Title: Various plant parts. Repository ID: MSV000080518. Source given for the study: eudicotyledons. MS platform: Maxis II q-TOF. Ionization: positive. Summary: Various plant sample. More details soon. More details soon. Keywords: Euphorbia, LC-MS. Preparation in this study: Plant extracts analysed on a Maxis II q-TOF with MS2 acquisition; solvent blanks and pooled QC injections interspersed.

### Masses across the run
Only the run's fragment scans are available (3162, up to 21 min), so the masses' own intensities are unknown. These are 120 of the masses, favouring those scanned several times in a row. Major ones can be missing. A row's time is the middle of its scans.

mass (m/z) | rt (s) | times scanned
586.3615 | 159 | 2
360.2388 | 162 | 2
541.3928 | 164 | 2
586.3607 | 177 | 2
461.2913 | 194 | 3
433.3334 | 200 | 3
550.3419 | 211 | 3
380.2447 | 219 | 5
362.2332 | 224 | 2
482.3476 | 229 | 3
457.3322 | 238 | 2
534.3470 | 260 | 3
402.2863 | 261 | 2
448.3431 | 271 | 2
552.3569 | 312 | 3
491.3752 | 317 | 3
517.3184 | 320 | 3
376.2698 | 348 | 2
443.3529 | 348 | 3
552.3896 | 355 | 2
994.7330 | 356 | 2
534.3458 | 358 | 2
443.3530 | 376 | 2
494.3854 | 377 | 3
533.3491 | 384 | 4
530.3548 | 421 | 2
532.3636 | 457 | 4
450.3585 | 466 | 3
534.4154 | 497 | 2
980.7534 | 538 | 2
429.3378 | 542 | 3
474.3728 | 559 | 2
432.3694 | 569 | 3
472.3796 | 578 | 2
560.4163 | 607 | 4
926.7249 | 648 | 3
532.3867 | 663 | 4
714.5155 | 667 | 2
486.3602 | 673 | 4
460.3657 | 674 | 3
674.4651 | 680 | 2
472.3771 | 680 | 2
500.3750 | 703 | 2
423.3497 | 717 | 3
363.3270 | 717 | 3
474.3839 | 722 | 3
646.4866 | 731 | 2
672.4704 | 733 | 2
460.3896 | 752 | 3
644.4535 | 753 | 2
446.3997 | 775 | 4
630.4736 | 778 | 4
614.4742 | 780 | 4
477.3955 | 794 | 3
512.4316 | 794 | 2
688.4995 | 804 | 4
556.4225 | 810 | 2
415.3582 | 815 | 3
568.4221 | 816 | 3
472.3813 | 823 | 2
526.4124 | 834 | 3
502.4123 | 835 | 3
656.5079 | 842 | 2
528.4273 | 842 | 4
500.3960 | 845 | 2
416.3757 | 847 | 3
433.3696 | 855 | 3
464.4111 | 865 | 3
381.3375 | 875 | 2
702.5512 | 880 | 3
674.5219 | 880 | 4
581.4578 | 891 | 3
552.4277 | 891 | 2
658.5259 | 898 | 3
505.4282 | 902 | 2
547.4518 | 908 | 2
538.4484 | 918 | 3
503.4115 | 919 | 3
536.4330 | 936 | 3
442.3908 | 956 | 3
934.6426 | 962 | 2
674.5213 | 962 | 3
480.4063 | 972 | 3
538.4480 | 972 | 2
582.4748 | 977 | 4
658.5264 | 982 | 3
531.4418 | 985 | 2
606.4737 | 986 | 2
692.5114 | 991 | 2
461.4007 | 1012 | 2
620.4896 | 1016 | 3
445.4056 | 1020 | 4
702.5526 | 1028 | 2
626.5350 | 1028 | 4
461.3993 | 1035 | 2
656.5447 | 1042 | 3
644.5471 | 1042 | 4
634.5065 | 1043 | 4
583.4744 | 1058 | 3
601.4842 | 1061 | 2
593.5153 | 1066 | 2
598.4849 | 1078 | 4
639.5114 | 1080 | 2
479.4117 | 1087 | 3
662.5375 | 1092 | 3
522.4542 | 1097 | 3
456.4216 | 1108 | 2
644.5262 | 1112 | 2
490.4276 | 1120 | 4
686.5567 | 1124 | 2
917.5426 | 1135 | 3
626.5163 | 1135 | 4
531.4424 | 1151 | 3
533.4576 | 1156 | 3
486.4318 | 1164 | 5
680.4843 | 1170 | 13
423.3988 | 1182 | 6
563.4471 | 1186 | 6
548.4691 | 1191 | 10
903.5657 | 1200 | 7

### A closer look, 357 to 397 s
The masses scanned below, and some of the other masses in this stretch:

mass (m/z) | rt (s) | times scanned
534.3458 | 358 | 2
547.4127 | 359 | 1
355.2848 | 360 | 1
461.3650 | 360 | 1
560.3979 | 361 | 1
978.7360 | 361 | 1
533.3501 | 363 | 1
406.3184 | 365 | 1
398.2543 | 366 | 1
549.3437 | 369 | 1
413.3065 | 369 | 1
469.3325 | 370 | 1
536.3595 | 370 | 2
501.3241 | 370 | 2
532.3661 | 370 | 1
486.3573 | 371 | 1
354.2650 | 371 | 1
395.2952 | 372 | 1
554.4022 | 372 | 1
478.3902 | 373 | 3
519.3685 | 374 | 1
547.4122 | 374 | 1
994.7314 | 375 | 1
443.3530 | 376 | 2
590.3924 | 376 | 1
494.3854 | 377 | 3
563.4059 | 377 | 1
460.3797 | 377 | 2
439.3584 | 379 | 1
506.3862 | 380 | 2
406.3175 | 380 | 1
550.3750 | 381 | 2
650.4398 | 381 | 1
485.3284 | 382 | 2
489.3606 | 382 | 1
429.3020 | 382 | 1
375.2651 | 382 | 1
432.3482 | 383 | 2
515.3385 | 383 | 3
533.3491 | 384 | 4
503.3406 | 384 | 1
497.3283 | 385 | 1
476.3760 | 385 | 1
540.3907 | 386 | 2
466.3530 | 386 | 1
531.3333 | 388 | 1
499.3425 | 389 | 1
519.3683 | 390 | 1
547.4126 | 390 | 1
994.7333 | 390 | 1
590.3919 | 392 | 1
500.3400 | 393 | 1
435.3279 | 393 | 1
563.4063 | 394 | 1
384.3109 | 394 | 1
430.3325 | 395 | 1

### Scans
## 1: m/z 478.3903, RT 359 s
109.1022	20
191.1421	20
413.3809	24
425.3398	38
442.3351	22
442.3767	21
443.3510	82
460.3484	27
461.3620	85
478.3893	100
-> The ion is C29H52NO4+.

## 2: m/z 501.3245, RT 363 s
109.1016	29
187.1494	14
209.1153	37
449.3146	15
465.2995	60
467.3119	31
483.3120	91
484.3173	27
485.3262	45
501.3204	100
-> Best ion formula, uncertain: C30H45O6+.
Annotated peaks: 501.3204 C30H45O6+ precursor | 483.3120 C30H43O5+ | 465.2995 C30H41O4+ | 187.1494 C14H19+ | 109.1016 C8H13+

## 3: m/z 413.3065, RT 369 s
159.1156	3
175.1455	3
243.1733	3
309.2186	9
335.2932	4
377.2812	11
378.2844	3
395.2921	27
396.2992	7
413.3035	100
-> Best ion formula, uncertain: C27H41O3+. This ion alone may not settle the call.

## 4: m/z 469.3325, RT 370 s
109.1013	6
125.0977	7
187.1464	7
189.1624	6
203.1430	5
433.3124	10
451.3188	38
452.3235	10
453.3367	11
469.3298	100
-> The ion is C30H45O4+.

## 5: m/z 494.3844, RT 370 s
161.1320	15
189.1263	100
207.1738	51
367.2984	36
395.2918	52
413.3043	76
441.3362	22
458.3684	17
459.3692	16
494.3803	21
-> Best ion formula, uncertain: C29H52NO5+. A better scan would help confirm this.

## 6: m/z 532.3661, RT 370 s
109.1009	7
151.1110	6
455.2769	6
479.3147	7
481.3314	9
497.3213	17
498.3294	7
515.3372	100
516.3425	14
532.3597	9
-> Best ion formula, uncertain: C31H50NO6+. This ion alone may not settle the call.
Annotated peaks: 532.3597 C31H50NO6+ precursor | 515.3372 C31H47O6+ | 479.3147 C31H43O4+ | 109.1009 C8H13+

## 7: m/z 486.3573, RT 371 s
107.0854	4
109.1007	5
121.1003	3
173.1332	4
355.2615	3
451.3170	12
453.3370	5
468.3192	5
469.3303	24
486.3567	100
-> Best ion formula, uncertain: C30H48NO4+. A better scan would help confirm this.
Annotated peaks: 486.3567 C30H48NO4+ precursor | 469.3303 C30H45O4+ | 173.1332 C13H17+ | 109.1007 C8H13+ | 107.0854 C8H11+
Possible structures for C30H44O4 [M+NH4]+ (probability): C=C(C)C1CCC2C(=CC3C(=C)C(C(C)CCC=C(C)C(=O)O)CCC32C)C1(C)CCC(=O)O, p=0.16 | not listed, p=0.84

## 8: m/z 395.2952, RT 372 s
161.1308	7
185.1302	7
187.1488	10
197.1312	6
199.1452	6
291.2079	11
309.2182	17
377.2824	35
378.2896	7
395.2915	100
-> No annotation.

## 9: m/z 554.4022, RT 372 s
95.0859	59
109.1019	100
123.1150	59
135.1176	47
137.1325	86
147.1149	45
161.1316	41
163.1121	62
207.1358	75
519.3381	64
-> Small ions: 137.1325 C10H17+, 109.1019 C8H13+, 95.0859 C7H11+. Tentative formulas, best first: C29H57NNaO7+, score 0.08.

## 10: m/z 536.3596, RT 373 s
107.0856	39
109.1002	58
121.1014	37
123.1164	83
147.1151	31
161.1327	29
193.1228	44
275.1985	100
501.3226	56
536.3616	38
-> Ion C30H50NO7+, likely [M+NH4]+ of C30H46O7; structure open.
Annotated peaks: 536.3616 C30H50NO7+ precursor | 501.3226 C30H45O6+ | 193.1228 C12H17O2+ | 107.0856 C8H11+

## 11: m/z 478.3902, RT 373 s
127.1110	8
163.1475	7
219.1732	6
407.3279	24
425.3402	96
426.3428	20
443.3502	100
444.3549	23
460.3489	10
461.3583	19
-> Best ion formula, uncertain: C29H52NO4+. A better scan would help confirm this.

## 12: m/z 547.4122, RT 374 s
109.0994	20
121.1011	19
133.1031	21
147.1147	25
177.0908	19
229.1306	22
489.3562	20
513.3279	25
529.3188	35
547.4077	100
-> Not annotated.

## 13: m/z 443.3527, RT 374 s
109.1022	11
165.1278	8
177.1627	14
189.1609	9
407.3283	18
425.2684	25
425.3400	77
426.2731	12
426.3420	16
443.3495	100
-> Small ions: 109.1022 C8H13+.

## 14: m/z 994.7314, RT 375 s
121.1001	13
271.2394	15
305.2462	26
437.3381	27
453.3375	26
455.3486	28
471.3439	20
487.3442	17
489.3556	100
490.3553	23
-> No confident match or formula.

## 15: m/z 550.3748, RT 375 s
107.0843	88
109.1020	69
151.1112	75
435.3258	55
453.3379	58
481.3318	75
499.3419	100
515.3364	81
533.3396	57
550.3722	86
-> Ion C31H52NO7+, likely [M+NH4]+ of C31H48O7; structure open.

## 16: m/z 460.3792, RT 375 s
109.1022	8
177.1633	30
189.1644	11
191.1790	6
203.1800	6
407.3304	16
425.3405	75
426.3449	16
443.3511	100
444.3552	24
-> Ion C29H50NO3+, likely [M+NH4]+ of C29H46O3; structure open.
Annotated peaks: 443.3511 C29H47O3+ | 425.3405 C29H45O2+ | 407.3304 C29H43O+ | 203.1800 C15H23+ | 191.1790 C14H23+ | 189.1644 C14H21+ | 109.1022 C8H13+

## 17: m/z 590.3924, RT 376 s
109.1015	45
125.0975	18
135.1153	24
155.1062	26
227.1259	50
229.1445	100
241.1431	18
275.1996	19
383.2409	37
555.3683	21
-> Small ions: 125.0975 C8H13O+, 109.1015 C8H13+.

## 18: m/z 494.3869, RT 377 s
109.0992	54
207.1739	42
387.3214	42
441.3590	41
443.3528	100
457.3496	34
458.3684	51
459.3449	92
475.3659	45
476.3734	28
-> Neutral losses: 2 H2O to 458.3684.

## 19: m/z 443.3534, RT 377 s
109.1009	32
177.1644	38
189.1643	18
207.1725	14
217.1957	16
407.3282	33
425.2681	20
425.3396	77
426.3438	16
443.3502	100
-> Small ions: 109.1009 C8H13+.

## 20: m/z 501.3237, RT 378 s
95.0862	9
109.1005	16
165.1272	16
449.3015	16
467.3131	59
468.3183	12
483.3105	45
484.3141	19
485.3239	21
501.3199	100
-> Best ion formula, uncertain: C30H45O6+. This ion alone may not settle the call.

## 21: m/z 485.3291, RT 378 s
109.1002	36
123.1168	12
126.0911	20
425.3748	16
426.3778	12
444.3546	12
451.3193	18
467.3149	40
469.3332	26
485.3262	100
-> Best ion formula, uncertain: C30H45O5+.

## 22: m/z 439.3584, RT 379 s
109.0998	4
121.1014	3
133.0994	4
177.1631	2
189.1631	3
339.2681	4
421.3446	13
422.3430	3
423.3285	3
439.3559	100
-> The ion is C30H47O2+. A better scan would help confirm this.

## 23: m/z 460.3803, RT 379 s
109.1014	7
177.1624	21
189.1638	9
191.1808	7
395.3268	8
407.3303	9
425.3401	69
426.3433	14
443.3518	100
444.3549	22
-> Best ion formula, uncertain: C29H50NO3+. This ion alone may not settle the call.

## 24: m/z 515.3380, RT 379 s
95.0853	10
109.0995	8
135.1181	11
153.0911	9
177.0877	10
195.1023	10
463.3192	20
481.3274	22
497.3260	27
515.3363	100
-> Best ion formula, uncertain: C31H47O6+. This ion alone may not settle the call.

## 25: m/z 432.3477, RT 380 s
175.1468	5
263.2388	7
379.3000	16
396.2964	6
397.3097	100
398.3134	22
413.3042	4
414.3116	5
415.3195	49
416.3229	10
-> The ion is C27H46NO3+. This ion alone may not settle the call.
Annotated peaks: 415.3195 C27H43O3+ | 397.3097 C27H41O2+ | 379.3000 C27H39O+ | 263.2388 C18H31O+

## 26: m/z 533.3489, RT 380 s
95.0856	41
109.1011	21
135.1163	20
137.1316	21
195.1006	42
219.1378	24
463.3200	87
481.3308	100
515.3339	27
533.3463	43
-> The ion is C31H49O7+.

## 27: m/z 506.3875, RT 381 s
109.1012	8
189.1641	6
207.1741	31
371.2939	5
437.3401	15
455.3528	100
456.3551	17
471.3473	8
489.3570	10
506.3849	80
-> Ion C30H52NO5+, likely [M+NH4]+ of C30H48O5; structure open.

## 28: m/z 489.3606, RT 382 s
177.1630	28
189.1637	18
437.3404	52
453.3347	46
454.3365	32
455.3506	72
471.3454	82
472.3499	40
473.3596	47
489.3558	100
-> Best ion formula, uncertain: C30H49O5+. A better scan would help confirm this.

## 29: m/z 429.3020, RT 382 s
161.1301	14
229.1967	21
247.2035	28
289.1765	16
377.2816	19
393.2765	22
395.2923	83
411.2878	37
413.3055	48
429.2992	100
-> Unassigned.

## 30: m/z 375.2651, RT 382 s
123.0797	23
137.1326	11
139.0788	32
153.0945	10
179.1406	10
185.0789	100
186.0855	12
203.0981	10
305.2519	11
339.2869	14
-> Small ions: 137.1326 C10H17+.

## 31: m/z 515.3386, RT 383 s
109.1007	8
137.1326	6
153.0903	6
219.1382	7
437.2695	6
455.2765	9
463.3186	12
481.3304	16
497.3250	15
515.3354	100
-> Best ion formula, uncertain: C31H47O6+. This ion alone may not settle the call.
Annotated peaks: 515.3354 C31H47O6+ precursor | 497.3250 C31H45O5+ | 437.2695 C28H37O4+ | 219.1382 C14H19O2+ | 137.1326 C10H17+ | 109.1007 C8H13+

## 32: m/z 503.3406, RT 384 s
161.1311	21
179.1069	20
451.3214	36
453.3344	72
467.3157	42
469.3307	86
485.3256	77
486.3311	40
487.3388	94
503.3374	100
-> Best ion formula, uncertain: C30H47O6+. This ion alone may not settle the call.

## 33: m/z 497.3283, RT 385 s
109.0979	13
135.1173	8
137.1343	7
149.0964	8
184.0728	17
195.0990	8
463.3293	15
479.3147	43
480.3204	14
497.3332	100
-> No confident match or formula.

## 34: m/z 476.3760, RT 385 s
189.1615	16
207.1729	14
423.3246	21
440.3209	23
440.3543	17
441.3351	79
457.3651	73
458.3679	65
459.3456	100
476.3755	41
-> Ion C29H50NO4+, likely [M+NH4]+ of C29H46O4; structure open.

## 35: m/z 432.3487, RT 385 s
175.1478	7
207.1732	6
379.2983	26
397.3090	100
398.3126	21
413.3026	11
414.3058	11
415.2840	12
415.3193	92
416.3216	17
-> The ion is C27H46NO3+. This ion alone may not settle the call.

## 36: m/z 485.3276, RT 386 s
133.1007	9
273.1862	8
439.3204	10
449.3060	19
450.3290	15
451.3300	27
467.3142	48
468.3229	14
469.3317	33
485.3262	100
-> The ion is C30H45O5+.

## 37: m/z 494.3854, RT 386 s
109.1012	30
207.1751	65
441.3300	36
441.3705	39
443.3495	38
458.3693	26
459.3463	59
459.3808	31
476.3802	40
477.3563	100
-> The ion is C29H52NO5+. This ion alone may not settle the call.
Annotated peaks: 477.3563 C29H49O5+ | 459.3463 C29H47O4+ | 207.1751 C14H23O+ | 109.1012 C8H13+

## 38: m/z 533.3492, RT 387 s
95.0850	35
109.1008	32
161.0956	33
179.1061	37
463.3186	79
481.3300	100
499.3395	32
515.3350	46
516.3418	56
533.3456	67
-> The ion is C31H49O7+. This ion alone may not settle the call.

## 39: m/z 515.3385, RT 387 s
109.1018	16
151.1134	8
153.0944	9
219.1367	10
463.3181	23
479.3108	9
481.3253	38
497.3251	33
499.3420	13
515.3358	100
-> The ion is C31H47O6+. May be an in-source fragment.

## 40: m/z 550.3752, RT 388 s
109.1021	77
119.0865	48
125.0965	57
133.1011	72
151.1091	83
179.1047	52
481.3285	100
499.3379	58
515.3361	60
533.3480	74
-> Ion C31H52NO7+, likely [M+NH4]+ of C31H48O7; structure open.

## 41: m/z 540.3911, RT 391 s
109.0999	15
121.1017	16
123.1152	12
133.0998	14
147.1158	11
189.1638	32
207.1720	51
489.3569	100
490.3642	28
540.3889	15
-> The ion is C30H54NO7+. A better scan would help confirm this.

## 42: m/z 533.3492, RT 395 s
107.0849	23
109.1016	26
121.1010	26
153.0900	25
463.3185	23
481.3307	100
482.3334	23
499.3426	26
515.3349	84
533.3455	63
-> Small ions: 109.1016 C8H13+. Tentative formulas, best first: C29H50NaO7+, score 0.23.

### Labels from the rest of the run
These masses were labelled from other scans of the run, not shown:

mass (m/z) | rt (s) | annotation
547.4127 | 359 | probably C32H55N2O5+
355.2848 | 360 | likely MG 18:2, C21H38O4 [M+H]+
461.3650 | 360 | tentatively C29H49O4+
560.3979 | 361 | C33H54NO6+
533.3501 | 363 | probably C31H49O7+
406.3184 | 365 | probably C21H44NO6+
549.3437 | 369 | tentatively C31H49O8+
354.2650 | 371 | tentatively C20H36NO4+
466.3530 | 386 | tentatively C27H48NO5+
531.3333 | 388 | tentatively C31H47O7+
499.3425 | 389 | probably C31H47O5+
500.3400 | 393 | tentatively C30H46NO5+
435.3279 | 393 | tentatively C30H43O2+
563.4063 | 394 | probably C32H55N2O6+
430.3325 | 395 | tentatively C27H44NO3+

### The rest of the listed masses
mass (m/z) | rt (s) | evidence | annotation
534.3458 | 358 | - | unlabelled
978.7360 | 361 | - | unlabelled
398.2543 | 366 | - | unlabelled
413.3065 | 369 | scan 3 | tentatively C27H41O3+
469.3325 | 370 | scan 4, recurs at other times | probably C30H45O4+ (perhaps background, or a peak's tail)
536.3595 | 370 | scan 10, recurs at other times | probably C30H46O7 [M+NH4]+ (perhaps background, or a peak's tail)
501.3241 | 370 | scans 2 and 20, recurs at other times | tentatively C30H45O6+ (perhaps background, or a peak's tail)
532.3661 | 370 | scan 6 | tentatively C31H50NO6+
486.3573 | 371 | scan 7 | tentatively C30H48NO4+
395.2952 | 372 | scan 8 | unlabelled
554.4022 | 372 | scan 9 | unlabelled
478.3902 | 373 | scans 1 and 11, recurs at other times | probably C29H52NO4+ (perhaps background, or a peak's tail)
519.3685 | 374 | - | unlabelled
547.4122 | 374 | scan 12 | unlabelled
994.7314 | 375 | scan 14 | unlabelled
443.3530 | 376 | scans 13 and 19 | unlabelled
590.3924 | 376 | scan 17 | unlabelled
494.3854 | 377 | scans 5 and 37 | tentatively C29H52NO5+
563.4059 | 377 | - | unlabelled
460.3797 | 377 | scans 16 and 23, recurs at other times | probably C29H46O3 [M+NH4]+ (perhaps background, or a peak's tail)
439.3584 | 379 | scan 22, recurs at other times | probably C30H47O2+ (perhaps background, or a peak's tail)
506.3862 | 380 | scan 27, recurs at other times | probably C30H48O5 [M+NH4]+ (perhaps background, or a peak's tail)
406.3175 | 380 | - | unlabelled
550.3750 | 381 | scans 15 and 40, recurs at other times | probably C31H48O7 [M+NH4]+ (perhaps background, or a peak's tail)
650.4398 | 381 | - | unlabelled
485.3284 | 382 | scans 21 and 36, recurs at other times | tentatively C30H45O5+ (perhaps background, or a peak's tail)
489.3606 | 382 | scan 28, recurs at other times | tentatively C30H49O5+ (perhaps background, or a peak's tail)
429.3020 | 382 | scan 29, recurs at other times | unlabelled (perhaps background, or a peak's tail)
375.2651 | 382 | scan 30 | unlabelled
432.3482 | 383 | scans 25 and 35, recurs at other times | probably C27H46NO3+ (perhaps background, or a peak's tail)
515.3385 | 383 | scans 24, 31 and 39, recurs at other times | tentatively C31H47O6+ (perhaps background, or a peak's tail)
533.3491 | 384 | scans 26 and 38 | probably C31H49O7+
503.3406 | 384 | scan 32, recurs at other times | tentatively C30H47O6+ (perhaps background, or a peak's tail)
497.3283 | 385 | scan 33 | unlabelled
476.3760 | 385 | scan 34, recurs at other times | probably C29H46O4 [M+NH4]+ (perhaps background, or a peak's tail)
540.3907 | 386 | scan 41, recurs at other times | probably C30H54NO7+ (perhaps background, or a peak's tail)
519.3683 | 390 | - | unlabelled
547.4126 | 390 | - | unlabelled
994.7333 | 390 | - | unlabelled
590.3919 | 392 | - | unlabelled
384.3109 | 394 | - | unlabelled